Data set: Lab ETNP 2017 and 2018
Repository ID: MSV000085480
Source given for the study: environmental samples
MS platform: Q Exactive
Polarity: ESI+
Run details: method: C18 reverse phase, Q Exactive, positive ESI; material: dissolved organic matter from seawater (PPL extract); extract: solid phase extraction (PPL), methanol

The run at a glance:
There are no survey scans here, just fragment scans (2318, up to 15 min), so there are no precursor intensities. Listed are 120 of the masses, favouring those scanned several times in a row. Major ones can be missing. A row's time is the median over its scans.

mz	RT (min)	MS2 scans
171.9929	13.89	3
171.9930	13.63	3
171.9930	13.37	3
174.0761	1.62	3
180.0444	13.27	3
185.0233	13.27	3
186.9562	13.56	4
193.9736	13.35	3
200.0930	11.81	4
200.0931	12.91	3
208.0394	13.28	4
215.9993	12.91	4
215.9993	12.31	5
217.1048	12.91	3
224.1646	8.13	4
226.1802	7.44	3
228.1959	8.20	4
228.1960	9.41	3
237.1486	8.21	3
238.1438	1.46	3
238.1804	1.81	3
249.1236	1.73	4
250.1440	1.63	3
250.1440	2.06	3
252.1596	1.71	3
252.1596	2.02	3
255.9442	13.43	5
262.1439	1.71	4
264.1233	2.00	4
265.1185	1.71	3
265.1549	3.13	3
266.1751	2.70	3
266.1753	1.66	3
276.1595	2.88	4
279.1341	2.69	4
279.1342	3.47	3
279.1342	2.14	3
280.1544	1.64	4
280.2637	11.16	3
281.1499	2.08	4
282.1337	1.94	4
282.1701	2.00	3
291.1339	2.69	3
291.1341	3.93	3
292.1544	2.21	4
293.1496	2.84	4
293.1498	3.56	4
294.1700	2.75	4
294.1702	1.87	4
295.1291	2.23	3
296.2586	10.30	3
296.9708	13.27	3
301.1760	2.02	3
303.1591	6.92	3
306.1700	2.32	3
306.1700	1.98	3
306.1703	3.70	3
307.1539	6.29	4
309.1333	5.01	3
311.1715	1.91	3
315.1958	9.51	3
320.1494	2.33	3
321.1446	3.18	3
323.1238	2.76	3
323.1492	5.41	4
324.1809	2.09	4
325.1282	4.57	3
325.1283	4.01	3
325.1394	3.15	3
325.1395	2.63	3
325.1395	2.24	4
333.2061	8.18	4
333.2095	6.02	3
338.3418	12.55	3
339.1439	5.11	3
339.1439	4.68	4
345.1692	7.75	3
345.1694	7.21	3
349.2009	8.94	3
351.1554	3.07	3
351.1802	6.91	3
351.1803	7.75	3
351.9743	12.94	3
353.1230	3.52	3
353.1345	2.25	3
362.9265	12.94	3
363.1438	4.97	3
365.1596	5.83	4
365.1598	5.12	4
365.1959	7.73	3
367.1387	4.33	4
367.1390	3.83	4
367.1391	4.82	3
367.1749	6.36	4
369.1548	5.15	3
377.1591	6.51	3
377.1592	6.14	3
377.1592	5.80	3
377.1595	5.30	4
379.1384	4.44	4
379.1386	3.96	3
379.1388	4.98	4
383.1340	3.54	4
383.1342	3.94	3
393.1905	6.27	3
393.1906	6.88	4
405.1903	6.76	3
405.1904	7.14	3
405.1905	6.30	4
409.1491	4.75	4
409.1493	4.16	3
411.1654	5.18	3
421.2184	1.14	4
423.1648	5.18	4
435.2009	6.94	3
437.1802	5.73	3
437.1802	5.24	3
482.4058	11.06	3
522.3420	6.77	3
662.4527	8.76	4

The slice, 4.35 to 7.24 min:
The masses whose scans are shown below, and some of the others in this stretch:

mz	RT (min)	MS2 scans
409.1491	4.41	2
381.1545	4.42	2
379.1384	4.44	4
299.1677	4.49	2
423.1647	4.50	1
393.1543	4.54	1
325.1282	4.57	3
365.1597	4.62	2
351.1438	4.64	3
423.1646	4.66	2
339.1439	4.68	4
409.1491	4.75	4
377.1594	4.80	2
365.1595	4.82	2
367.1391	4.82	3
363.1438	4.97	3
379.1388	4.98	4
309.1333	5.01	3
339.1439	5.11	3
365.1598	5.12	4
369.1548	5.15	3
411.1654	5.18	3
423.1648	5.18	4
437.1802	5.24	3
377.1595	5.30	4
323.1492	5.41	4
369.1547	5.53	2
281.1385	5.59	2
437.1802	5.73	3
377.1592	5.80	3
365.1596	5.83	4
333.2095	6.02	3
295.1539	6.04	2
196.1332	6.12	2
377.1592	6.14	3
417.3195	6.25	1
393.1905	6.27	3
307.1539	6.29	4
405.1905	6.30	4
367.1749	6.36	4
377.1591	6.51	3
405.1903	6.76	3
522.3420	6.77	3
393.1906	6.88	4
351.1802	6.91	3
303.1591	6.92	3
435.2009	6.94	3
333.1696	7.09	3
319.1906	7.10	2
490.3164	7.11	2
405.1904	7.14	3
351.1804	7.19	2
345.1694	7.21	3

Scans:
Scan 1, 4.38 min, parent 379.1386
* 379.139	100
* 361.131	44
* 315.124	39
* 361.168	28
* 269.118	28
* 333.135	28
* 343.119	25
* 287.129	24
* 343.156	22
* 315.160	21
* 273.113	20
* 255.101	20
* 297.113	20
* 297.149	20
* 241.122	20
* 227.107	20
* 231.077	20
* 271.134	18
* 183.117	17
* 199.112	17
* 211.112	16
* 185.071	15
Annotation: Composition C19H23O8+; not identified further.
Peaks: m/z 183.117 C14H15+ | m/z 199.112 C14H15O+ | m/z 211.112 C15H15O+ | m/z 227.107 C15H15O2+ | m/z 241.122 C16H17O2+ | m/z 255.101 C16H15O3+ | m/z 269.118 C17H17O3+ | m/z 271.134 C17H19O3+ | m/z 273.113 C16H17O4+ | m/z 287.129 C17H19O4+ (loss of C2H4O4) | m/z 297.113 C18H17O4+ | m/z 315.124 C18H19O5+ (loss of CH2O2 + H2O) | m/z 343.119 C19H19O6+ (loss of 2 H2O) | m/z 379.139 C19H23O8+ precursor

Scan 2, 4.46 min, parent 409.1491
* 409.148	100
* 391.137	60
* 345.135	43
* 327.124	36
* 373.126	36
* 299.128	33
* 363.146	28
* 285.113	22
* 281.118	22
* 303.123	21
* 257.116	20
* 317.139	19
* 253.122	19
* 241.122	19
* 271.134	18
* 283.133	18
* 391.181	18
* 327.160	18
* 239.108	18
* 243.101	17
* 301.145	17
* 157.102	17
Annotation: Composition C20H25O9+; not identified further.
Peaks: m/z 157.102 C12H13+ | m/z 239.108 C16H15O2+ | m/z 241.122 C16H17O2+ | m/z 243.101 C15H15O3+ | m/z 253.122 C17H17O2+ | m/z 271.134 C17H19O3+ | m/z 281.118 C18H17O3+ | m/z 283.133 C18H19O3+ | m/z 285.113 C17H17O4+ | m/z 299.128 C18H19O4+ | m/z 301.145 C18H21O4+ | m/z 303.123 C17H19O5+ | m/z 317.139 C18H21O5+ (loss of C2H4O4) | m/z 327.124 C19H19O5+ | m/z 345.135 C19H21O6+ (loss of CH2O2 + H2O) | m/z 409.148 C20H25O9+ precursor

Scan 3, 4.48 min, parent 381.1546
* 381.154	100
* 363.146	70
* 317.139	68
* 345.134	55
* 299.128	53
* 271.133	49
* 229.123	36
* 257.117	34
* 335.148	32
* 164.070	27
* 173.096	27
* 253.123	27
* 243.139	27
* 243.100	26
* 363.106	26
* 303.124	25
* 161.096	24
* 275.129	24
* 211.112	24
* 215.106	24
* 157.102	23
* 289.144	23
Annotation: Ion C19H25O8+, likely [M+H]+ of C19H24O8; structure open.
Peaks: m/z 157.102 C12H13+ | m/z 161.096 C11H13O+ | m/z 173.096 C12H13O+ | m/z 211.112 C15H15O+ | m/z 215.106 C14H15O2+ | m/z 229.123 C15H17O2+ | m/z 243.139 C16H19O2+ | m/z 253.123 C17H17O2+ | m/z 257.117 C16H17O3+ | m/z 271.133 C17H19O3+ | m/z 275.129 C16H19O4+ | m/z 289.144 C17H21O4+ (loss of C2H4O4) | m/z 299.128 C18H19O4+ | m/z 317.139 C18H21O5+ (loss of CH2O2 + H2O) | m/z 335.148 C18H23O6+ (loss of CH2O2) | m/z 345.134 C19H21O6+ (loss of 2 H2O) | m/z 381.154 C19H25O8+ precursor

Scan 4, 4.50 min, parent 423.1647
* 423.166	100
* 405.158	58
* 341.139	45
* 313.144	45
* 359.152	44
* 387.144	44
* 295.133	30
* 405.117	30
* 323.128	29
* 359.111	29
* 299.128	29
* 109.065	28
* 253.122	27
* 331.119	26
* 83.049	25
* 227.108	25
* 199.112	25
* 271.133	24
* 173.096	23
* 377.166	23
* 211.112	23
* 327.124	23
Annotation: Ion formula probably C21H27O9+.
Peaks: m/z 83.049 C5H7O+ | m/z 109.065 C7H9O+ | m/z 173.096 C12H13O+ | m/z 199.112 C14H15O+ | m/z 211.112 C15H15O+ | m/z 227.108 C15H15O2+ | m/z 253.122 C17H17O2+ | m/z 271.133 C17H19O3+ | m/z 295.133 C19H19O3+ | m/z 299.128 C18H19O4+ | m/z 313.144 C19H21O4+ | m/z 323.128 C20H19O4+ | m/z 327.124 C19H19O5+ | m/z 331.119 C18H19O6+ (loss of C3H8O3) | m/z 341.139 C20H21O5+ | m/z 387.144 C21H23O7+ (loss of 2 H2O) | m/z 423.166 C21H27O9+ precursor

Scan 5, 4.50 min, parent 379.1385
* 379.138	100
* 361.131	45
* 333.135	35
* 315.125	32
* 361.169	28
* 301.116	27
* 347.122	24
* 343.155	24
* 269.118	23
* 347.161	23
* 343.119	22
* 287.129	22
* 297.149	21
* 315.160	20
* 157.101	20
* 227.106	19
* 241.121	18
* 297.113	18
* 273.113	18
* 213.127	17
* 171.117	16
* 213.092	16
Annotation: Composition C19H23O8+; not identified further.
Peaks: m/z 157.101 C12H13+ | m/z 171.117 C13H15+ | m/z 213.092 C14H13O2+ | m/z 213.127 C15H17O+ | m/z 227.106 C15H15O2+ | m/z 269.118 C17H17O3+ | m/z 273.113 C16H17O4+ | m/z 297.113 C18H17O4+ | m/z 333.135 C18H21O6+ (loss of CH2O2) | m/z 379.138 C19H23O8+ precursor

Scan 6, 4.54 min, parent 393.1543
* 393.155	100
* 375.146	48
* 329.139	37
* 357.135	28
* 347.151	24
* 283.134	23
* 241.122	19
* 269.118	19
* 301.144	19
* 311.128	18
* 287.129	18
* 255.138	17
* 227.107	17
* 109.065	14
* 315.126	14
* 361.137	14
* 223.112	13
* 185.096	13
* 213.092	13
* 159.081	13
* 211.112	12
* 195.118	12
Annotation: Composition C20H25O8+; not identified further.
Peaks: m/z 109.065 C7H9O+ | m/z 159.081 C11H11O+ | m/z 185.096 C13H13O+ | m/z 195.118 C15H15+ | m/z 211.112 C15H15O+ | m/z 213.092 C14H13O2+ | m/z 223.112 C16H15O+ | m/z 227.107 C15H15O2+ | m/z 241.122 C16H17O2+ | m/z 255.138 C17H19O2+ | m/z 269.118 C17H17O3+ | m/z 283.134 C18H19O3+ | m/z 287.129 C17H19O4+ | m/z 301.144 C18H21O4+ (loss of C2H4O4) | m/z 311.128 C19H19O4+ | m/z 329.139 C19H21O5+ (loss of CH2O2 + H2O) | m/z 357.135 C20H21O6+ (loss of 2 H2O) | m/z 393.155 C20H25O8+ precursor

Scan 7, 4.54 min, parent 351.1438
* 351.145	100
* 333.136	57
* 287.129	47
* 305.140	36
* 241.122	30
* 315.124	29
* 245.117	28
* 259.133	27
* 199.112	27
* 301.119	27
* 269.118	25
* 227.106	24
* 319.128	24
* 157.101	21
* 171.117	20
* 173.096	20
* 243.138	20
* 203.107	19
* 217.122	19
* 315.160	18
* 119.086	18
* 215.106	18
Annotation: Ion C18H23O7+, likely [M+H]+ of C18H22O7; structure open.
Peaks: m/z 119.086 C9H11+ | m/z 157.101 C12H13+ | m/z 171.117 C13H15+ | m/z 173.096 C12H13O+ | m/z 199.112 C14H15O+ | m/z 203.107 C13H15O2+ | m/z 215.106 C14H15O2+ | m/z 217.122 C14H17O2+ | m/z 227.106 C15H15O2+ | m/z 241.122 C16H17O2+ | m/z 243.138 C16H19O2+ | m/z 245.117 C15H17O3+ | m/z 259.133 C16H19O3+ (loss of C2H4O4) | m/z 269.118 C17H17O3+ | m/z 287.129 C17H19O4+ (loss of CH2O2 + H2O) | m/z 351.145 C18H23O7+ precursor

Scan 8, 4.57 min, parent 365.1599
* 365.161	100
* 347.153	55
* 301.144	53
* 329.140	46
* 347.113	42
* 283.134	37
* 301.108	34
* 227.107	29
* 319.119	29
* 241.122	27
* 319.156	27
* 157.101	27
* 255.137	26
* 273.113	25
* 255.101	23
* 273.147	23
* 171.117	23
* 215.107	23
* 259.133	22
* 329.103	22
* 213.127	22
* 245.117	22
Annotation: Ion C19H25O7+, likely [M+H]+ of C19H24O7; structure open.
Peaks: m/z 157.101 C12H13+ | m/z 171.117 C13H15+ | m/z 213.127 C15H17O+ | m/z 215.107 C14H15O2+ | m/z 227.107 C15H15O2+ | m/z 241.122 C16H17O2+ | m/z 245.117 C15H17O3+ | m/z 255.101 C16H15O3+ | m/z 255.137 C17H19O2+ | m/z 259.133 C16H19O3+ | m/z 273.113 C16H17O4+ (loss of C3H8O3) | m/z 283.134 C18H19O3+ | m/z 301.108 C17H17O5+ | m/z 301.144 C18H21O4+ (loss of CH2O2 + H2O) | m/z 319.119 C17H19O6+ (loss of C2H6O) | m/z 329.140 C19H21O5+ (loss of 2 H2O) | m/z 365.161 C19H25O7+ precursor

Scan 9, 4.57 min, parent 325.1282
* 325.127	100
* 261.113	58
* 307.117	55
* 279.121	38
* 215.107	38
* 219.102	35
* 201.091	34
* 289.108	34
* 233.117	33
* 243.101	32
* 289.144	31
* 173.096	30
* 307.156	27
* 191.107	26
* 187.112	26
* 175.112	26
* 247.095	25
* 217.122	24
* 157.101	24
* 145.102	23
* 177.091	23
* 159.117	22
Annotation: Ion C16H21O7+, likely [M+H]+ of C16H20O7; structure open.
Peaks: m/z 145.102 C11H13+ | m/z 157.101 C12H13+ | m/z 159.117 C12H15+ | m/z 173.096 C12H13O+ | m/z 175.112 C12H15O+ | m/z 177.091 C11H13O2+ | m/z 187.112 C13H15O+ | m/z 191.107 C12H15O2+ | m/z 201.091 C13H13O2+ | m/z 215.107 C14H15O2+ | m/z 217.122 C14H17O2+ | m/z 219.102 C13H15O3+ | m/z 233.117 C14H17O3+ (loss of C2H4O4) | m/z 243.101 C15H15O3+ | m/z 261.113 C15H17O4+ (loss of CH2O2 + H2O) | m/z 289.108 C16H17O5+ (loss of 2 H2O) | m/z 325.127 C16H21O7+ precursor

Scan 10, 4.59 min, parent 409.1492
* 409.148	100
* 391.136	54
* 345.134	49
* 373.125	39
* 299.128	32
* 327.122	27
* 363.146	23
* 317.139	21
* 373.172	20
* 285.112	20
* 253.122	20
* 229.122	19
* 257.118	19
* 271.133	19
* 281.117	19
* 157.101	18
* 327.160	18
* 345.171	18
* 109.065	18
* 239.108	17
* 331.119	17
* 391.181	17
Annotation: Composition C20H25O9+; not identified further.
Peaks: m/z 109.065 C7H9O+ | m/z 157.101 C12H13+ | m/z 229.122 C15H17O2+ | m/z 239.108 C16H15O2+ | m/z 253.122 C17H17O2+ | m/z 257.118 C16H17O3+ | m/z 271.133 C17H19O3+ | m/z 281.117 C18H17O3+ | m/z 285.112 C17H17O4+ | m/z 299.128 C18H19O4+ | m/z 317.139 C18H21O5+ (loss of C2H4O4) | m/z 327.122 C19H19O5+ | m/z 345.134 C19H21O6+ (loss of CH2O2 + H2O) | m/z 409.148 C20H25O9+ precursor

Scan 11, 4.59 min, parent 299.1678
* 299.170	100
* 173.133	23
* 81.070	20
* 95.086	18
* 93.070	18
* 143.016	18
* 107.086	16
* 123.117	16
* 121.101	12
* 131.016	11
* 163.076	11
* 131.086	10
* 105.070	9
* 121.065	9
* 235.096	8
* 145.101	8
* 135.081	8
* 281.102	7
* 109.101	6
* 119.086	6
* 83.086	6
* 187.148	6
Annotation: Formula candidates: C16H27O3S+ 0.73. If C16H27O3S+: peaks explained: 187.148 C14H19+, 173.133 C13H17+, 163.076 C10H11O2+, 145.101 C11H13+, 143.016 C6H7O2S+, 135.081 C9H11O+, 131.086 C10H11+, 131.016 C5H7O2S+, 123.117 C9H15+, 121.101 C9H13+, 121.065 C8H9O+, 119.086 C9H11+, 109.101 C8H13+, 107.086 C8H11+, 105.070 C8H9+, 95.086 C7H11+, 93.070 C7H9+, 83.086 C6H11+, 81.070 C6H9+.

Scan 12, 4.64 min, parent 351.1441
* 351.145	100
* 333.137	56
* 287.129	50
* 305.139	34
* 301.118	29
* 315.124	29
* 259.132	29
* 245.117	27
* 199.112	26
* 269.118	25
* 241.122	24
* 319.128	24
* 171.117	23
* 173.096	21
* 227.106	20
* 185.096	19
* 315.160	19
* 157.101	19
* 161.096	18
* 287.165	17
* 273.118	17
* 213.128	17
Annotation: Ion C18H23O7+, likely [M+H]+ of C18H22O7; structure open.
Peaks: m/z 157.101 C12H13+ | m/z 161.096 C11H13O+ | m/z 171.117 C13H15+ | m/z 173.096 C12H13O+ | m/z 185.096 C13H13O+ | m/z 199.112 C14H15O+ | m/z 213.128 C15H17O+ | m/z 227.106 C15H15O2+ | m/z 241.122 C16H17O2+ | m/z 245.117 C15H17O3+ | m/z 259.132 C16H19O3+ (loss of C2H4O4) | m/z 269.118 C17H17O3+ | m/z 287.129 C17H19O4+ (loss of CH2O2 + H2O) | m/z 305.139 C17H21O5+ (loss of CH2O2) | m/z 315.124 C18H19O5+ (loss of 2 H2O) | m/z 351.145 C18H23O7+ precursor

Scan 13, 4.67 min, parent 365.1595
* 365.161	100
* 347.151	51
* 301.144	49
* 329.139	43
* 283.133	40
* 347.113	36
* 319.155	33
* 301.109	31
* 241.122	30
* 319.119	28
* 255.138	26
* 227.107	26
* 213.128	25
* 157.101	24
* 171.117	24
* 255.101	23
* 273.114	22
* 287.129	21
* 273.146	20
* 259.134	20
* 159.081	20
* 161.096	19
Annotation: Ion C19H25O7+, likely [M+H]+ of C19H24O7; structure open.
Peaks: m/z 157.101 C12H13+ | m/z 159.081 C11H11O+ | m/z 161.096 C11H13O+ | m/z 171.117 C13H15+ | m/z 213.128 C15H17O+ | m/z 227.107 C15H15O2+ | m/z 241.122 C16H17O2+ | m/z 255.101 C16H15O3+ | m/z 255.138 C17H19O2+ | m/z 259.134 C16H19O3+ | m/z 283.133 C18H19O3+ | m/z 301.144 C18H21O4+ (loss of CH2O2 + H2O) | m/z 319.119 C17H19O6+ (loss of C2H6O) | m/z 319.155 C18H23O5+ (loss of CH2O2) | m/z 329.139 C19H21O5+ (loss of 2 H2O) | m/z 365.161 C19H25O7+ precursor

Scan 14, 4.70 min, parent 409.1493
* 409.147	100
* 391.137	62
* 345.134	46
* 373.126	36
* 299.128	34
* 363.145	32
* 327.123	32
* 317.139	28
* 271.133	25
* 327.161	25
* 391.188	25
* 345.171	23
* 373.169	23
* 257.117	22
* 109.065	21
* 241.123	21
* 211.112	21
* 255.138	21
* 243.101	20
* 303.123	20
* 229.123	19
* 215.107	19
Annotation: Mass differences fit CH2O2 to 363.145, CH2O2 + H2O to 345.134. Low-mass fragments fit 109.065 C7H9O+.

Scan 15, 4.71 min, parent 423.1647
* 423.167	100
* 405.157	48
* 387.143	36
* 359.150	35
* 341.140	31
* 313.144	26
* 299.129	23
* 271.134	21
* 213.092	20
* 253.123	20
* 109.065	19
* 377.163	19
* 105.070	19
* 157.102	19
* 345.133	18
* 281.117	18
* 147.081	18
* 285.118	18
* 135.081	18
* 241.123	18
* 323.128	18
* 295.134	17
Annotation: Ion C21H27O9+, likely [M+H]+ of C21H26O9; structure open. Class: Prenol lipids.
Peaks: m/z 105.070 C8H9+ | m/z 109.065 C7H9O+ | m/z 135.081 C9H11O+ | m/z 147.081 C10H11O+ | m/z 157.102 C12H13+ | m/z 213.092 C14H13O2+ | m/z 241.123 C16H17O2+ | m/z 253.123 C17H17O2+ | m/z 271.134 C17H19O3+ | m/z 281.117 C18H17O3+ | m/z 285.118 C10H21O9+ | m/z 295.134 C19H19O3+ | m/z 299.129 C18H19O4+ | m/z 313.144 C19H21O4+ | m/z 323.128 C20H19O4+ | m/z 341.140 C20H21O5+ | m/z 345.133 C19H21O6+ (loss of C2H6O3) | m/z 359.150 C20H23O6+ (loss of CH2O2 + H2O) | m/z 387.143 C21H23O7+ (loss of 2 H2O) | m/z 423.167 C21H27O9+ precursor

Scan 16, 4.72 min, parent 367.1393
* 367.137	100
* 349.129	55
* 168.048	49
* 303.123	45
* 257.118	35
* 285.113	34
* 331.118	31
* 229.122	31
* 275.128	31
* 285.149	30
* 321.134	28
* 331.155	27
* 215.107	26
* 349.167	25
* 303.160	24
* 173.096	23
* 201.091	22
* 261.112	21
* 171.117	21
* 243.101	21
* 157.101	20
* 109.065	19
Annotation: Ion C18H23O8+, likely [M+H]+ of C18H22O8; structure open.
Peaks: m/z 109.065 C7H9O+ | m/z 157.101 C12H13+ | m/z 171.117 C13H15+ | m/z 173.096 C12H13O+ | m/z 201.091 C13H13O2+ | m/z 215.107 C14H15O2+ | m/z 229.122 C15H17O2+ | m/z 243.101 C15H15O3+ | m/z 257.118 C16H17O3+ | m/z 261.112 C15H17O4+ | m/z 275.128 C16H19O4+ (loss of C2H4O4) | m/z 285.113 C17H17O4+ | m/z 303.123 C17H19O5+ (loss of CH2O2 + H2O) | m/z 321.134 C17H21O6+ (loss of CH2O2) | m/z 331.118 C18H19O6+ (loss of 2 H2O) | m/z 349.129 C18H21O7+ (loss of H2O) | m/z 367.137 C18H23O8+ precursor

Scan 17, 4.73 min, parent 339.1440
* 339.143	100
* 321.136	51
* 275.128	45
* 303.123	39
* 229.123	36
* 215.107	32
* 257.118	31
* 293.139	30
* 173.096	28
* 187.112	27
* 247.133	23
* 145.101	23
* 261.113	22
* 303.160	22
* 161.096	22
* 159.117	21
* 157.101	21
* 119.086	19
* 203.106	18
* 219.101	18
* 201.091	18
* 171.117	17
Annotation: Ion C17H23O7+, likely [M+H]+ of C17H22O7; structure open.
Peaks: m/z 119.086 C9H11+ | m/z 145.101 C11H13+ | m/z 157.101 C12H13+ | m/z 159.117 C12H15+ | m/z 161.096 C11H13O+ | m/z 171.117 C13H15+ | m/z 173.096 C12H13O+ | m/z 187.112 C13H15O+ | m/z 201.091 C13H13O2+ | m/z 203.106 C13H15O2+ | m/z 215.107 C14H15O2+ | m/z 219.101 C13H15O3+ | m/z 229.123 C15H17O2+ | m/z 247.133 C15H19O3+ (loss of C2H4O4) | m/z 257.118 C16H17O3+ | m/z 261.113 C15H17O4+ (loss of C2H6O3) | m/z 275.128 C16H19O4+ (loss of CH2O2 + H2O) | m/z 293.139 C16H21O5+ (loss of CH2O2) | m/z 303.123 C17H19O5+ (loss of 2 H2O) | m/z 339.143 C17H23O7+ precursor

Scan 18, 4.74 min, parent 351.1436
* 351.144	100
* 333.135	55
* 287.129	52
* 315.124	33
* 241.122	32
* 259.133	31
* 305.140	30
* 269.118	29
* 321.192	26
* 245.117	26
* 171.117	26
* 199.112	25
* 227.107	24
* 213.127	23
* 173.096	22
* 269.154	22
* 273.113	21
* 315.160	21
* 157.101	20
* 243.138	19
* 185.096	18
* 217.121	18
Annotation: Ion C18H23O7+, likely [M+H]+ of C18H22O7; structure open.
Peaks: m/z 157.101 C12H13+ | m/z 171.117 C13H15+ | m/z 173.096 C12H13O+ | m/z 185.096 C13H13O+ | m/z 199.112 C14H15O+ | m/z 213.127 C15H17O+ | m/z 227.107 C15H15O2+ | m/z 241.122 C16H17O2+ | m/z 243.138 C16H19O2+ | m/z 245.117 C15H17O3+ | m/z 259.133 C16H19O3+ (loss of C2H4O4) | m/z 269.118 C17H17O3+ | m/z 287.129 C17H19O4+ (loss of CH2O2 + H2O) | m/z 315.124 C18H19O5+ (loss of 2 H2O) | m/z 351.144 C18H23O7+ precursor
Structure candidates for C18H22O7 [M+H]+, most likely first: CCc1oc(=O)cc2c1CC1OC(=O)C3(C)C(O)C(O)C(O)C2(C)C13 (19%) | CC(C)c1oc(=O)cc2c1C(O)C1OC(=O)C3CC(O)C(O)C2(C)C31 (5%) | CC1C(=O)OC2CC34C5CC(C(C)(C)C)C3C(=O)OC4(C(=O)O5)C21O (4%) | not listed (72%)

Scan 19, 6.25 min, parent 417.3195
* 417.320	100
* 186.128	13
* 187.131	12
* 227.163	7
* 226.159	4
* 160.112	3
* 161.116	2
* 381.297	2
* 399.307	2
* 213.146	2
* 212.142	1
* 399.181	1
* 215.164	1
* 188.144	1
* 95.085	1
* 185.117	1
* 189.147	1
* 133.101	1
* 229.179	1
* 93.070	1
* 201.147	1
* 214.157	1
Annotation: Ion formula probably C26H42NO3+. What was isolated is the M+1 isotope of that ion.

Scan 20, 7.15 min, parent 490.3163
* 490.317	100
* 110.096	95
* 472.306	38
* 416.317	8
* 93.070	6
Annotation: Composition C28H44NO6+; not identified further.
Peaks: m/z 93.070 C7H9+ | m/z 110.096 C7H12N+ | m/z 416.317 C26H42NO3+ (loss of C2H2O3) | m/z 472.306 C28H42NO5+ (loss of H2O) | m/z 490.317 C28H44NO6+ precursor

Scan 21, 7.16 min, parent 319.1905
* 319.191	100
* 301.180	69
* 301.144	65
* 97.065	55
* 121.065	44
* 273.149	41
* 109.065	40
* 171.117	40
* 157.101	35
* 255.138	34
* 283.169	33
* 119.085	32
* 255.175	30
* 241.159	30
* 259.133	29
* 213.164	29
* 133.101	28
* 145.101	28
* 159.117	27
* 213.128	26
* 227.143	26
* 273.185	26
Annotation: Composition C19H27O4+; not identified further.
Peaks: m/z 97.065 C6H9O+ | m/z 109.065 C7H9O+ | m/z 119.085 C9H11+ | m/z 121.065 C8H9O+ | m/z 133.101 C10H13+ | m/z 145.101 C11H13+ | m/z 157.101 C12H13+ | m/z 159.117 C12H15+ | m/z 171.117 C13H15+ | m/z 213.128 C15H17O+ | m/z 213.164 C16H21+ | m/z 227.143 C16H19O+ (loss of C3H8O3) | m/z 241.159 C17H21O+ (loss of C2H6O3) | m/z 255.138 C17H19O2+ | m/z 255.175 C18H23O+ (loss of CH2O2 + H2O) | m/z 259.133 C16H19O3+ (loss of C3H8O) | m/z 273.149 C17H21O3+ (loss of C2H6O) | m/z 273.185 C18H25O2+ (loss of CH2O2) | m/z 283.169 C19H23O2+ (loss of 2 H2O) | m/z 301.180 C19H25O3+ (loss of H2O) | m/z 319.191 C19H27O4+ precursor

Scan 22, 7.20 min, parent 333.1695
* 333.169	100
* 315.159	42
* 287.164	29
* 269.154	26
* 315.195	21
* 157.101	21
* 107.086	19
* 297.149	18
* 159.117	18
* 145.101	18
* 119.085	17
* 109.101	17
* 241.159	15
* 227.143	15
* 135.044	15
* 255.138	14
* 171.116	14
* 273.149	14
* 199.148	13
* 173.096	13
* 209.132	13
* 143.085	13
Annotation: Composition C19H25O5+; not identified further.
Peaks: m/z 107.086 C8H11+ | m/z 109.101 C8H13+ | m/z 119.085 C9H11+ | m/z 135.044 C8H7O2+ | m/z 143.085 C11H11+ | m/z 145.101 C11H13+ | m/z 157.101 C12H13+ | m/z 159.117 C12H15+ | m/z 171.116 C13H15+ | m/z 173.096 C12H13O+ | m/z 199.148 C15H19+ | m/z 209.132 C16H17+ | m/z 227.143 C16H19O+ | m/z 241.159 C17H21O+ (loss of C2H4O4) | m/z 255.138 C17H19O2+ (loss of C2H6O3) | m/z 269.154 C18H21O2+ (loss of CH2O2 + H2O) | m/z 273.149 C17H21O3+ (loss of C2H4O2) | m/z 287.164 C18H23O3+ (loss of CH2O2) | m/z 297.149 C19H21O3+ (loss of 2 H2O) | m/z 315.159 C19H23O4+ (loss of H2O) | m/z 333.169 C19H25O5+ precursor

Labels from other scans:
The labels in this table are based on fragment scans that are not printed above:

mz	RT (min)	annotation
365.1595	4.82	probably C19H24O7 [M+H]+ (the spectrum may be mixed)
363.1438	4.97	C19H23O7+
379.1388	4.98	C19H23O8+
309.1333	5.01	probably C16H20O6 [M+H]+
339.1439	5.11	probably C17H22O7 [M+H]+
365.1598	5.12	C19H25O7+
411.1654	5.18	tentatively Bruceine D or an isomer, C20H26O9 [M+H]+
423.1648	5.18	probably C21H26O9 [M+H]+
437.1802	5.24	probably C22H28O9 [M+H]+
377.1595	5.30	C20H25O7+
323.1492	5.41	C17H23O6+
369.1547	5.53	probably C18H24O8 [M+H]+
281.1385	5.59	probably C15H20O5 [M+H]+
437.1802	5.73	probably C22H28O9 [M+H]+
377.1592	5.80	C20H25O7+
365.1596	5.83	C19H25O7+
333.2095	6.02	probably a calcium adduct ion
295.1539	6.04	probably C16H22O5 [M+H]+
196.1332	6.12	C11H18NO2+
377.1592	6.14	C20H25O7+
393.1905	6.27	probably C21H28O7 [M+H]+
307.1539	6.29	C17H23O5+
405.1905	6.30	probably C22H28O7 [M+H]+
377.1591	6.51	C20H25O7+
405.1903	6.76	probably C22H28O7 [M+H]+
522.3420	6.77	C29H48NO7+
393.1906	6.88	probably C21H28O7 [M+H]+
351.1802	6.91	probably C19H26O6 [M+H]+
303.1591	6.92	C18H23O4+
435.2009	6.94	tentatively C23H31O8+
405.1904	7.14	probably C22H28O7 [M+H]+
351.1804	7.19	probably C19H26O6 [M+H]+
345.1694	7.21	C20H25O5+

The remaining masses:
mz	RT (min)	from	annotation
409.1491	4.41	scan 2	C20H25O9+
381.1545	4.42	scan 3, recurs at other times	probably C19H24O8 [M+H]+ (perhaps background, or a peak's tail)
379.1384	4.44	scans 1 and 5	C19H23O8+
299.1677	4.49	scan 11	unknown
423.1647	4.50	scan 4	tentatively C21H27O9+
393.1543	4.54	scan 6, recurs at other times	C20H25O8+ (perhaps background, or a peak's tail)
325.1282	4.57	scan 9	probably C16H20O7 [M+H]+
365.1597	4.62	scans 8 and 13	probably C19H24O7 [M+H]+
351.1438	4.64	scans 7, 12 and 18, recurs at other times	probably C18H22O7 [M+H]+ (perhaps background, or a peak's tail)
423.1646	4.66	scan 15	probably C21H26O9 [M+H]+
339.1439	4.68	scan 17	probably C17H22O7 [M+H]+
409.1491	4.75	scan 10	C20H25O9+
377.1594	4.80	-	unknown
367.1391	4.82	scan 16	probably C18H22O8 [M+H]+
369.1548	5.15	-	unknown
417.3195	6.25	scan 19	perhaps an isotope peak of C26H42NO3+
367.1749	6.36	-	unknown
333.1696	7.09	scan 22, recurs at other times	C19H25O5+ (perhaps background, or a peak's tail)
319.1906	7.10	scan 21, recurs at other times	C19H27O4+ (perhaps background, or a peak's tail)
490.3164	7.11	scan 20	C28H44NO6+